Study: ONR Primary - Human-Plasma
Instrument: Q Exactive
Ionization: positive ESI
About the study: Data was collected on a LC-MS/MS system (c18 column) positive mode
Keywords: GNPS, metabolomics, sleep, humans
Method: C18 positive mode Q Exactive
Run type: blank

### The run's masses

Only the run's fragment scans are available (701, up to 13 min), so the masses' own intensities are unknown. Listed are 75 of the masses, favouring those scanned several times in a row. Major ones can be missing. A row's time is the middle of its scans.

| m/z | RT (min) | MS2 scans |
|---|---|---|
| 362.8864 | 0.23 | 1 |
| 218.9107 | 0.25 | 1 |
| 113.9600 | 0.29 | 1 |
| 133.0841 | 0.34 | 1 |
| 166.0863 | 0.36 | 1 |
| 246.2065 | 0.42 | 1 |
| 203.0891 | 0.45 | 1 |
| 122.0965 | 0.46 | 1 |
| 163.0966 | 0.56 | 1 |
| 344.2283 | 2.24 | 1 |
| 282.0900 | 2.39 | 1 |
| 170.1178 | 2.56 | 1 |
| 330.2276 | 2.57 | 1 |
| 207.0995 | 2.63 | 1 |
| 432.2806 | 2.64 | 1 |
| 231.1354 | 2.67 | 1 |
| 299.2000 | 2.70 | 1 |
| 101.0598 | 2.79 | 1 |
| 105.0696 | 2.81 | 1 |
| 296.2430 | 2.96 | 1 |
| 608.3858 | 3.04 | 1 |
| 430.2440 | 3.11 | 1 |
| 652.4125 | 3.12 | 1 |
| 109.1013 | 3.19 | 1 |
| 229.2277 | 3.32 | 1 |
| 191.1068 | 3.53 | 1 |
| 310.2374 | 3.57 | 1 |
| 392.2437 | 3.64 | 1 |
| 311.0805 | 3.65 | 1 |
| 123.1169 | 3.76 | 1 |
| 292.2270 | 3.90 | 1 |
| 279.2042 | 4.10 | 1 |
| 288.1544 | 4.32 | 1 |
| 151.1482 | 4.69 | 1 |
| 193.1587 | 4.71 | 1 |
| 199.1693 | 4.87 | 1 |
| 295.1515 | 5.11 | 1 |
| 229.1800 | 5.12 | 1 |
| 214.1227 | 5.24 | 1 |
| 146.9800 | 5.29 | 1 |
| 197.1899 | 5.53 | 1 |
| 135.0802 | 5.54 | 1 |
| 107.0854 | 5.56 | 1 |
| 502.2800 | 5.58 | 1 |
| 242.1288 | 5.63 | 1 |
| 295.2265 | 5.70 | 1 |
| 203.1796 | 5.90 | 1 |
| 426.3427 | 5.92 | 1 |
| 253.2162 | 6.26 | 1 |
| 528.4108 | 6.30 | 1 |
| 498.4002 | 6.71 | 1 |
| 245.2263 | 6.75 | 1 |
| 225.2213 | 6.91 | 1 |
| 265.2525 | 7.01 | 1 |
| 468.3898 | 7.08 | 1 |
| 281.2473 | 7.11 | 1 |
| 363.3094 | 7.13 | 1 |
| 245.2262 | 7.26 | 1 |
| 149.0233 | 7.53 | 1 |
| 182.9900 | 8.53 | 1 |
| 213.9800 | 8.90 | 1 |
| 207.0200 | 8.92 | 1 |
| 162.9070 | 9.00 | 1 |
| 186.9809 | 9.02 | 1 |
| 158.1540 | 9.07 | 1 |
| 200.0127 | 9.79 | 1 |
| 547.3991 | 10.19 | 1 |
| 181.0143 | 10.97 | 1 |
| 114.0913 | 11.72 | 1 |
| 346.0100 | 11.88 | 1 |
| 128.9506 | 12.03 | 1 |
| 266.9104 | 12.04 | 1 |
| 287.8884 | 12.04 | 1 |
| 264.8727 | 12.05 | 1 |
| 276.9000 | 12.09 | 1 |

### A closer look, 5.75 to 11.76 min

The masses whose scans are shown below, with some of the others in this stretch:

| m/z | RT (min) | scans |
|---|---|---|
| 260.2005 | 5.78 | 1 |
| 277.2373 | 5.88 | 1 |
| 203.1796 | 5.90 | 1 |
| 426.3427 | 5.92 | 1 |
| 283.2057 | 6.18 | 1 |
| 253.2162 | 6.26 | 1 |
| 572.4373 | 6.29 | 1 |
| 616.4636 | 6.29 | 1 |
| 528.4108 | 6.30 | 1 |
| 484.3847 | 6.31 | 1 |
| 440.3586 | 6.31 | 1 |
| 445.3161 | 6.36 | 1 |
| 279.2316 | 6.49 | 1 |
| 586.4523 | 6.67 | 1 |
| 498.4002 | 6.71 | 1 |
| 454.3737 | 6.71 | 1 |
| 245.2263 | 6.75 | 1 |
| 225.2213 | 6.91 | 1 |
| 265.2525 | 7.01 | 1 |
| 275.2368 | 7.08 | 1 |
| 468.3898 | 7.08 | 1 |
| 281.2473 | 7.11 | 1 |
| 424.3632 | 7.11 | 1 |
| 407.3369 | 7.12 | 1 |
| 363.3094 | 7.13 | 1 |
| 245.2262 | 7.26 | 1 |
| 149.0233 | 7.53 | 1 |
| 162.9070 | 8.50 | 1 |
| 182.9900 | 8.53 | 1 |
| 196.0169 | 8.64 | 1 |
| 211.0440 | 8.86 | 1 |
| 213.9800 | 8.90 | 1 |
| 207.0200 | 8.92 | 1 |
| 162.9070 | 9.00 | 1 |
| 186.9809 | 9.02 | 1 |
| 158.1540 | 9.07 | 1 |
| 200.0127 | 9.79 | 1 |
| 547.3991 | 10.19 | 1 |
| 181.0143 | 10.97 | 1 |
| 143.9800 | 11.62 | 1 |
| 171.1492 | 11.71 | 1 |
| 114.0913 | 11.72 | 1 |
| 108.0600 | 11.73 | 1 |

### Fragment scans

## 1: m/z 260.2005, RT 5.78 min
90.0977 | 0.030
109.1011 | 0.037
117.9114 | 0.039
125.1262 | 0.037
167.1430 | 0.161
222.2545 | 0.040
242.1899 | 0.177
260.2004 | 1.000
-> C17H26NO+; most likely C17H25NO as [M+H]+. No structure assigned.
Structure candidates for C17H25NO [M+H]+, most likely first: Vesamicol, OC1CCCCC1N1CCC(c2ccccc2)CC1, p=35%; something else, p=65%
Annotated peaks: 109.1011 C8H13+ (loss of C9H13NO); 167.1430 C11H19O+ (loss of C6H7N); 242.1899 C17H24N+ (loss of H2O); 260.2004 precursor

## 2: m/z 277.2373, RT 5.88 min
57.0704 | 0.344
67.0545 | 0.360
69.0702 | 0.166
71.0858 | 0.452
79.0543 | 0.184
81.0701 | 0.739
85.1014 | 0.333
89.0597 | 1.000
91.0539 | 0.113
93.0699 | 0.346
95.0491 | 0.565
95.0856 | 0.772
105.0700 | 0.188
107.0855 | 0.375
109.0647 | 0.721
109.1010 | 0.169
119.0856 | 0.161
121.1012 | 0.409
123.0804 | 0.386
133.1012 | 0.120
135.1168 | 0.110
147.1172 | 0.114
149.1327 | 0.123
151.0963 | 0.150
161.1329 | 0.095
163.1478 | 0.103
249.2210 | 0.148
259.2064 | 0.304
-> C15H33O4+; most likely C15H32O4 as [M+H]+. No structure assigned.
Annotated peaks: 57.0704 C4H9+; 67.0545 C5H7+; 69.0702 C5H9+; 71.0858 C5H11+; 79.0543 C6H7+; 81.0701 C6H9+; 85.1014 C6H13+ (loss of C9H20O4); 91.0539 C7H7+; 93.0699 C7H9+; 95.0491 C6H7O+; 95.0856 C7H11+; 105.0700 C8H9+; 107.0855 C8H11+; 109.0647 C7H9O+; 109.1010 C8H13+; 119.0856 C9H11+; 121.1012 C9H13+; 123.0804 C8H11O+; 133.1012 C10H13+; 135.1168 C10H15+; 147.1172 C11H15+; 149.1327 C11H17+; 151.0963 C6H15O4+ (loss of C9H18); 161.1329 C12H17+; 163.1478 C12H19+

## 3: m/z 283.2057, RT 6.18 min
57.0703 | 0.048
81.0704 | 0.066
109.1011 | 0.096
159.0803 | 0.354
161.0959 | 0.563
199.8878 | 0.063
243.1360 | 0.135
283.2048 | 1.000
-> Tentative composition C20H27O+.
Annotated peaks: 57.0703 C4H9+; 81.0704 C6H9+; 109.1011 C8H13+ (loss of C12H14O); 159.0803 C11H11O+ (loss of C9H16); 161.0959 C11H13O+ (loss of C9H14); 283.2048 precursor

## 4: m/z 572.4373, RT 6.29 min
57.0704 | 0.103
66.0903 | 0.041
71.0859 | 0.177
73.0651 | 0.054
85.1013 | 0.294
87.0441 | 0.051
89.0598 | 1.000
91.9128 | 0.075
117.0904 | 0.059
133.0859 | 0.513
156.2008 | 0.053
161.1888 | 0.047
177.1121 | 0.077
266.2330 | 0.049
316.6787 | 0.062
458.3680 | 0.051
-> [M+NH4]+ of C28H58O10; a weak lead is CCCCCCCCCCOCCOCCOCCOCCOCCOCCOCCOCCOCCO or something close to it. Class: Organooxygen compounds.
Annotated peaks: 57.0704 C4H9+; 71.0859 C5H11+; 73.0651 C4H9O+; 85.1013 C6H13+; 87.0441 C4H7O2+; 89.0598 C4H9O2+; 117.0904 C6H13O2+; 133.0859 C6H13O3+; 177.1121 C8H17O4+

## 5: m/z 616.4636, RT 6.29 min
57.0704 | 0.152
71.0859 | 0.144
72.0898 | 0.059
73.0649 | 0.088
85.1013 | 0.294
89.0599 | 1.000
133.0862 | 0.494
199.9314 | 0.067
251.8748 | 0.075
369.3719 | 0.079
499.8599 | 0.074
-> C30H66NO11+; most likely C30H62O11 as [M+NH4]+. No structure assigned. Class: Organooxygen compounds.
Structure candidates for C30H62O11 [M+NH4]+, most likely first: CCCCCCCCCCOCCOCCOCCOCCOCCOCCOCCOCCOCCOCCO, p=46%; something else, p=54%
Annotated peaks: 57.0704 C4H9+; 71.0859 C5H11+; 73.0649 C4H9O+; 85.1013 C6H13+; 89.0599 C4H9O2+; 133.0862 C6H13O3+

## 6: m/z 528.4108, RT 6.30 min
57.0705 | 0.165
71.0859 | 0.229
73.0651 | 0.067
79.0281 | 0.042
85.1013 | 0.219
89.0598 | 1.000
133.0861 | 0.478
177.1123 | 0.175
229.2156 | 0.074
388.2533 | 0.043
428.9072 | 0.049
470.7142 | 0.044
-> Likely CCCCCCCCCCOCCOCCOCCOCCOCCOCCOCCOCCO or a close isomer (C26H54O9, [M+NH4]+). Class: Organooxygen compounds.
Annotated peaks: 57.0705 C4H9+; 71.0859 C5H11+; 73.0651 C4H9O+; 85.1013 C6H13+; 89.0598 C4H9O2+; 133.0861 C6H13O3+; 177.1123 C8H17O4+; 229.2156 C14H29O2+

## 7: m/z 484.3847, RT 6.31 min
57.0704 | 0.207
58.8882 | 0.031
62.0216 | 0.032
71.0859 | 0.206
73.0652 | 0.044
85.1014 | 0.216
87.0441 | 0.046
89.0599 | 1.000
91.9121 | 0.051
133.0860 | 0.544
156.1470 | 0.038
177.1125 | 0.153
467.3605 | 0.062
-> [M+NH4]+ of C24H50O8; a weak lead is CCCCCCCCCCOCCOCCOCCOCCOCCOCCOCCO or something close to it. Class: Organooxygen compounds.
Annotated peaks: 57.0704 C4H9+; 71.0859 C5H11+; 73.0652 C4H9O+; 85.1014 C6H13+; 87.0441 C4H7O2+; 89.0599 C4H9O2+; 133.0860 C6H13O3+; 177.1125 C8H17O4+; 467.3605 C24H51O8+ (loss of NH3)

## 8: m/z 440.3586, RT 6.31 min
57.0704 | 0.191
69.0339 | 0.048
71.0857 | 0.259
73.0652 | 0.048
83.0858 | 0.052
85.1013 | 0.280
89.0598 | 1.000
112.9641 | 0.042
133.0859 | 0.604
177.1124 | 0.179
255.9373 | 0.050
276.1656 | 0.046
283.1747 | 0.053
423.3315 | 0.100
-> [M+NH4]+ of C22H46O7; a weak lead is CCCCCCCCCCOCCOCCOCCOCCOCCOCCO or something close to it. Class: Organooxygen compounds.
Annotated peaks: 57.0704 C4H9+; 69.0339 C4H5O+; 71.0857 C5H11+; 73.0652 C4H9O+; 83.0858 C6H11+; 85.1013 C6H13+; 89.0598 C4H9O2+; 133.0859 C6H13O3+; 177.1124 C8H17O4+; 283.1747 C12H27O7+ (loss of C10H23N); 423.3315 C22H47O7+ (loss of NH3)

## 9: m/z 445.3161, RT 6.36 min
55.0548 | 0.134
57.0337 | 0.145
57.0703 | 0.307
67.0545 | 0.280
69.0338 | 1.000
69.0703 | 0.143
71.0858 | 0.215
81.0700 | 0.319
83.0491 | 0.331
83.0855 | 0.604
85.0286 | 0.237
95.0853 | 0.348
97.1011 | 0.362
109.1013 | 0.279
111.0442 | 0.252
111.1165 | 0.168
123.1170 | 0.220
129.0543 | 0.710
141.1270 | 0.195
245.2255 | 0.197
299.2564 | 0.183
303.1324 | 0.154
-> The ion is C24H45O7+.
Annotated peaks: 55.0548 C4H7+; 57.0337 C3H5O+; 57.0703 C4H9+; 67.0545 C5H7+; 69.0338 C4H5O+; 69.0703 C5H9+; 71.0858 C5H11+; 81.0700 C6H9+; 83.0491 C5H7O+; 83.0855 C6H11+; 85.0286 C4H5O2+; 95.0853 C7H11+; 97.1011 C7H13+; 109.1013 C8H13+; 111.0442 C6H7O2+; 111.1165 C8H15+; 123.1170 C9H15+; 129.0543 C6H9O3+; 141.1270 C9H17O+

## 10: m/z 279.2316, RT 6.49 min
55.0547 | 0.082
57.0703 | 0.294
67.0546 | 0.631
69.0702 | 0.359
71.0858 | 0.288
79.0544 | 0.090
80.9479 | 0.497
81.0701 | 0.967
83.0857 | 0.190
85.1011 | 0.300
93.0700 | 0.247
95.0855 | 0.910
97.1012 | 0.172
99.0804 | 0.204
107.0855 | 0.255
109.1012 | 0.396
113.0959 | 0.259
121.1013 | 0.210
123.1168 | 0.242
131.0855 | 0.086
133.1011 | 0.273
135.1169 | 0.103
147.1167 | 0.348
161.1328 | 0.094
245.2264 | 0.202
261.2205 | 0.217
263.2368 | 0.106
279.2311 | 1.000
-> Tentatively the lipid FA 18:2;O (C18H32O3, [M+H-H2O]+).
Annotated peaks: 55.0547 C4H7+; 57.0703 C4H9+; 67.0546 C5H7+; 69.0702 C5H9+; 71.0858 C5H11+; 79.0544 C6H7+; 81.0701 C6H9+ (loss of C12H22O2); 83.0857 C6H11+ (loss of C12H20O2); 85.1011 C6H13+ (loss of C12H18O2); 93.0700 C7H9+ (loss of C11H22O2); 95.0855 C7H11+ (loss of C11H20O2); 97.1012 C7H13+ (loss of C11H18O2); 99.0804 C6H11O+ (loss of C12H20O); 107.0855 C8H11+ (loss of C10H20O2); 109.1012 C8H13+ (loss of C10H18O2); 113.0959 C7H13O+ (loss of C11H18O); 121.1013 C9H13+ (loss of C9H18O2); 123.1168 C9H15+ (loss of C9H16O2); 131.0855 C10H11+; 133.1011 C10H13+ (loss of C8H18O2); 135.1169 C10H15+ (loss of C8H16O2); 147.1167 C11H15+ (loss of C7H16O2); 161.1328 C12H17+ (loss of C6H14O2); 261.2205 C18H29O+ (loss of H2O); 279.2311 precursor

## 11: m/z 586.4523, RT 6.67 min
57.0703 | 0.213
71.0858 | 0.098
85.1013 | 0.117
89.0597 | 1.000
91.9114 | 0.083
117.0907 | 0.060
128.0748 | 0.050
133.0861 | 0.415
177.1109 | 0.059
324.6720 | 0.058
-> [M+NH4]+ of C29H60O10; a weak lead is CCCCCCCCCCCOCCOCCOCCOCCOCCOCCOCCOCCOCCO or something close to it.
Annotated peaks: 57.0703 C4H9+; 71.0858 C5H11+; 85.1013 C6H13+; 89.0597 C4H9O2+; 117.0907 C6H13O2+; 133.0861 C6H13O3+

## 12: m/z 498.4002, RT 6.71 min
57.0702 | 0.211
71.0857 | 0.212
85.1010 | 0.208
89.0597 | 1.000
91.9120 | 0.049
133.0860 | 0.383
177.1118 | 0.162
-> [M+NH4]+ of C25H52O8; a weak lead is CCCCCCCCCCCOCCOCCOCCOCCOCCOCCOCCO or something close to it. Class: Organooxygen compounds.
Annotated peaks: 57.0702 C4H9+; 71.0857 C5H11+; 85.1010 C6H13+; 89.0597 C4H9O2+; 133.0860 C6H13O3+; 177.1118 C8H17O4+

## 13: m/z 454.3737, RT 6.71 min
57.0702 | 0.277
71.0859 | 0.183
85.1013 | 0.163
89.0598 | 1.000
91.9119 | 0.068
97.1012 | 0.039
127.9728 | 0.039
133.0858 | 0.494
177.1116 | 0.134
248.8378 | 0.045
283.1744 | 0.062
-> [M+NH4]+ of C23H48O7; a weak lead is CCCCCCCCCCCOCCOCCOCCOCCOCCOCCO or something close to it. Class: Organooxygen compounds.
Annotated peaks: 57.0702 C4H9+; 71.0859 C5H11+; 85.1013 C6H13+; 89.0598 C4H9O2+; 133.0858 C6H13O3+; 177.1116 C8H17O4+; 283.1744 C12H27O7+ (loss of C11H25N)

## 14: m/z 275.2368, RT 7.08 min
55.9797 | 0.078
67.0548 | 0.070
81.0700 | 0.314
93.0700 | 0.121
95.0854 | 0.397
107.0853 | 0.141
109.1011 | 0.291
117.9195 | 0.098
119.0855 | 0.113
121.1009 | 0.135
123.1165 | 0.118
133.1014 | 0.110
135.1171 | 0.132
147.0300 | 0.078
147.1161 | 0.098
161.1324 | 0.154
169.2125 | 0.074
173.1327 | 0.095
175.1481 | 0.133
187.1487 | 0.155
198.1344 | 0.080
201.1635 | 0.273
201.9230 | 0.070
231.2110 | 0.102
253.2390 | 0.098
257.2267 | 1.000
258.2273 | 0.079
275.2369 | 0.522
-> The ion is C19H31O+.
Annotated peaks: 67.0548 C5H7+; 81.0700 C6H9+ (loss of C13H22O); 93.0700 C7H9+ (loss of C12H22O); 95.0854 C7H11+ (loss of C12H20O); 107.0853 C8H11+ (loss of C11H20O); 109.1011 C8H13+ (loss of C11H18O); 119.0855 C9H11+ (loss of C10H20O); 121.1009 C9H13+ (loss of C10H18O); 123.1165 C9H15+ (loss of C10H16O); 133.1014 C10H13+ (loss of C9H18O); 135.1171 C10H15+ (loss of C9H16O); 147.1161 C11H15+ (loss of C8H16O); 161.1324 C12H17+ (loss of C7H14O); 173.1327 C13H17+ (loss of C6H14O); 175.1481 C13H19+ (loss of C6H12O); 187.1487 C14H19+ (loss of C5H12O); 201.1635 C15H21+ (loss of C4H10O); 231.2110 C17H27+ (loss of C2H4O); 257.2267 C19H29+ (loss of H2O); 275.2369 precursor

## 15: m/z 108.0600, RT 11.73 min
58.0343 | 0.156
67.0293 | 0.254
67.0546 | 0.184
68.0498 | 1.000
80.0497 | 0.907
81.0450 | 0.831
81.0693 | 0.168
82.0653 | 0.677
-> No annotation.

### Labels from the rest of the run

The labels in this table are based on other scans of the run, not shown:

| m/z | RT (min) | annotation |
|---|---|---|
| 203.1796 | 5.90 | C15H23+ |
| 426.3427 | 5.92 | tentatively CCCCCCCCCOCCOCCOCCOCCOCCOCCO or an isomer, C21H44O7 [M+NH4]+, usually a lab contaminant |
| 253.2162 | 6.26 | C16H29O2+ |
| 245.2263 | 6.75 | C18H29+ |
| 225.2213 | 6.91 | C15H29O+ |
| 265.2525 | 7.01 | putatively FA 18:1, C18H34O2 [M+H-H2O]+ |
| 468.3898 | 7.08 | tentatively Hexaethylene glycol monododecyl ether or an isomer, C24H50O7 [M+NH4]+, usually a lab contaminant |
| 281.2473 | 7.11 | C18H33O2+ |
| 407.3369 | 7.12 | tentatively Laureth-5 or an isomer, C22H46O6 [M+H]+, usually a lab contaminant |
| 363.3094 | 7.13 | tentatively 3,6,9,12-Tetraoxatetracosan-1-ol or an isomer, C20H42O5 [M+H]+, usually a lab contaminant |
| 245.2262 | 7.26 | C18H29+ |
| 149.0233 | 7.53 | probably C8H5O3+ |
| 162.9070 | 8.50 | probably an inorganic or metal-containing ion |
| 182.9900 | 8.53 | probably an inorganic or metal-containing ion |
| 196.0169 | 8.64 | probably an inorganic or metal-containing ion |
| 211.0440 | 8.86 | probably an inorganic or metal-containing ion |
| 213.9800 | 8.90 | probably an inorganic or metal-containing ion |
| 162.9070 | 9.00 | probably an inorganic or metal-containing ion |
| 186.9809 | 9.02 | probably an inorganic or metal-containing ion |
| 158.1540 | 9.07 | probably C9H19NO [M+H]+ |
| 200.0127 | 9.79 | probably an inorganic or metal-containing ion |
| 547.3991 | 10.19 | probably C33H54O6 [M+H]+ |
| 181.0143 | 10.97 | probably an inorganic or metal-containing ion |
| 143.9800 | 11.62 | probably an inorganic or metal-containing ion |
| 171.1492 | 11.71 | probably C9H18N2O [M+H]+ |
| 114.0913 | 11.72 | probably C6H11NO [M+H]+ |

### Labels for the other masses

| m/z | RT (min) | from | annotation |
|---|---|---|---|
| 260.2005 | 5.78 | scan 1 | probably C17H25NO [M+H]+ |
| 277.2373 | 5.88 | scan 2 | probably C15H32O4 [M+H]+ |
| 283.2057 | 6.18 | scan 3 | tentatively C20H27O+ |
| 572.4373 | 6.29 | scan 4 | tentatively CCCCCCCCCCOCCOCCOCCOCCOCCOCCOCCOCCOCCO or an isomer, C28H58O10 [M+NH4]+, usually a lab contaminant |
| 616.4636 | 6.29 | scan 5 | probably C30H62O11 [M+NH4]+, in a PEG-type series, so probably a contaminant |
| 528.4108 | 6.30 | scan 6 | likely CCCCCCCCCCOCCOCCOCCOCCOCCOCCOCCOCCO or an isomer, C26H54O9 [M+NH4]+, usually a lab contaminant |
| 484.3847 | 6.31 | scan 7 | tentatively CCCCCCCCCCOCCOCCOCCOCCOCCOCCOCCO or an isomer, C24H50O8 [M+NH4]+, usually a lab contaminant |
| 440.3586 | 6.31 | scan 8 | tentatively CCCCCCCCCCOCCOCCOCCOCCOCCOCCO or an isomer, C22H46O7 [M+NH4]+, usually a lab contaminant |
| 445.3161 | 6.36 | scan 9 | C24H45O7+ |
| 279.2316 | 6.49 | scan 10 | tentatively FA 18:2;O, C18H32O3 [M+H-H2O]+ |
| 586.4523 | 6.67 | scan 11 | tentatively CCCCCCCCCCCOCCOCCOCCOCCOCCOCCOCCOCCOCCO or an isomer, C29H60O10 [M+NH4]+, usually a lab contaminant |
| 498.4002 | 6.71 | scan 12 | tentatively CCCCCCCCCCCOCCOCCOCCOCCOCCOCCOCCO or an isomer, C25H52O8 [M+NH4]+, usually a lab contaminant |
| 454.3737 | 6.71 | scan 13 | tentatively CCCCCCCCCCCOCCOCCOCCOCCOCCOCCO or an isomer, C23H48O7 [M+NH4]+, usually a lab contaminant |
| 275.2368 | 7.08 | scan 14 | C19H31O+ |
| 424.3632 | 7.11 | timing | probably [M+NH4]+ of the molecule that gives 407.3369 (tentatively Laureth-5 or an isomer), usually a lab contaminant |
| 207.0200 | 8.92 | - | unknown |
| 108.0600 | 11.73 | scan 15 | unknown |

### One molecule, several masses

- At 7.12 min, 2 masses probably come from one molecule, tentatively Laureth-5 or an isomer (C22H46O6), usually a lab contaminant: 407.3369 [M+H]+ and 424.3632 [M+NH4]+.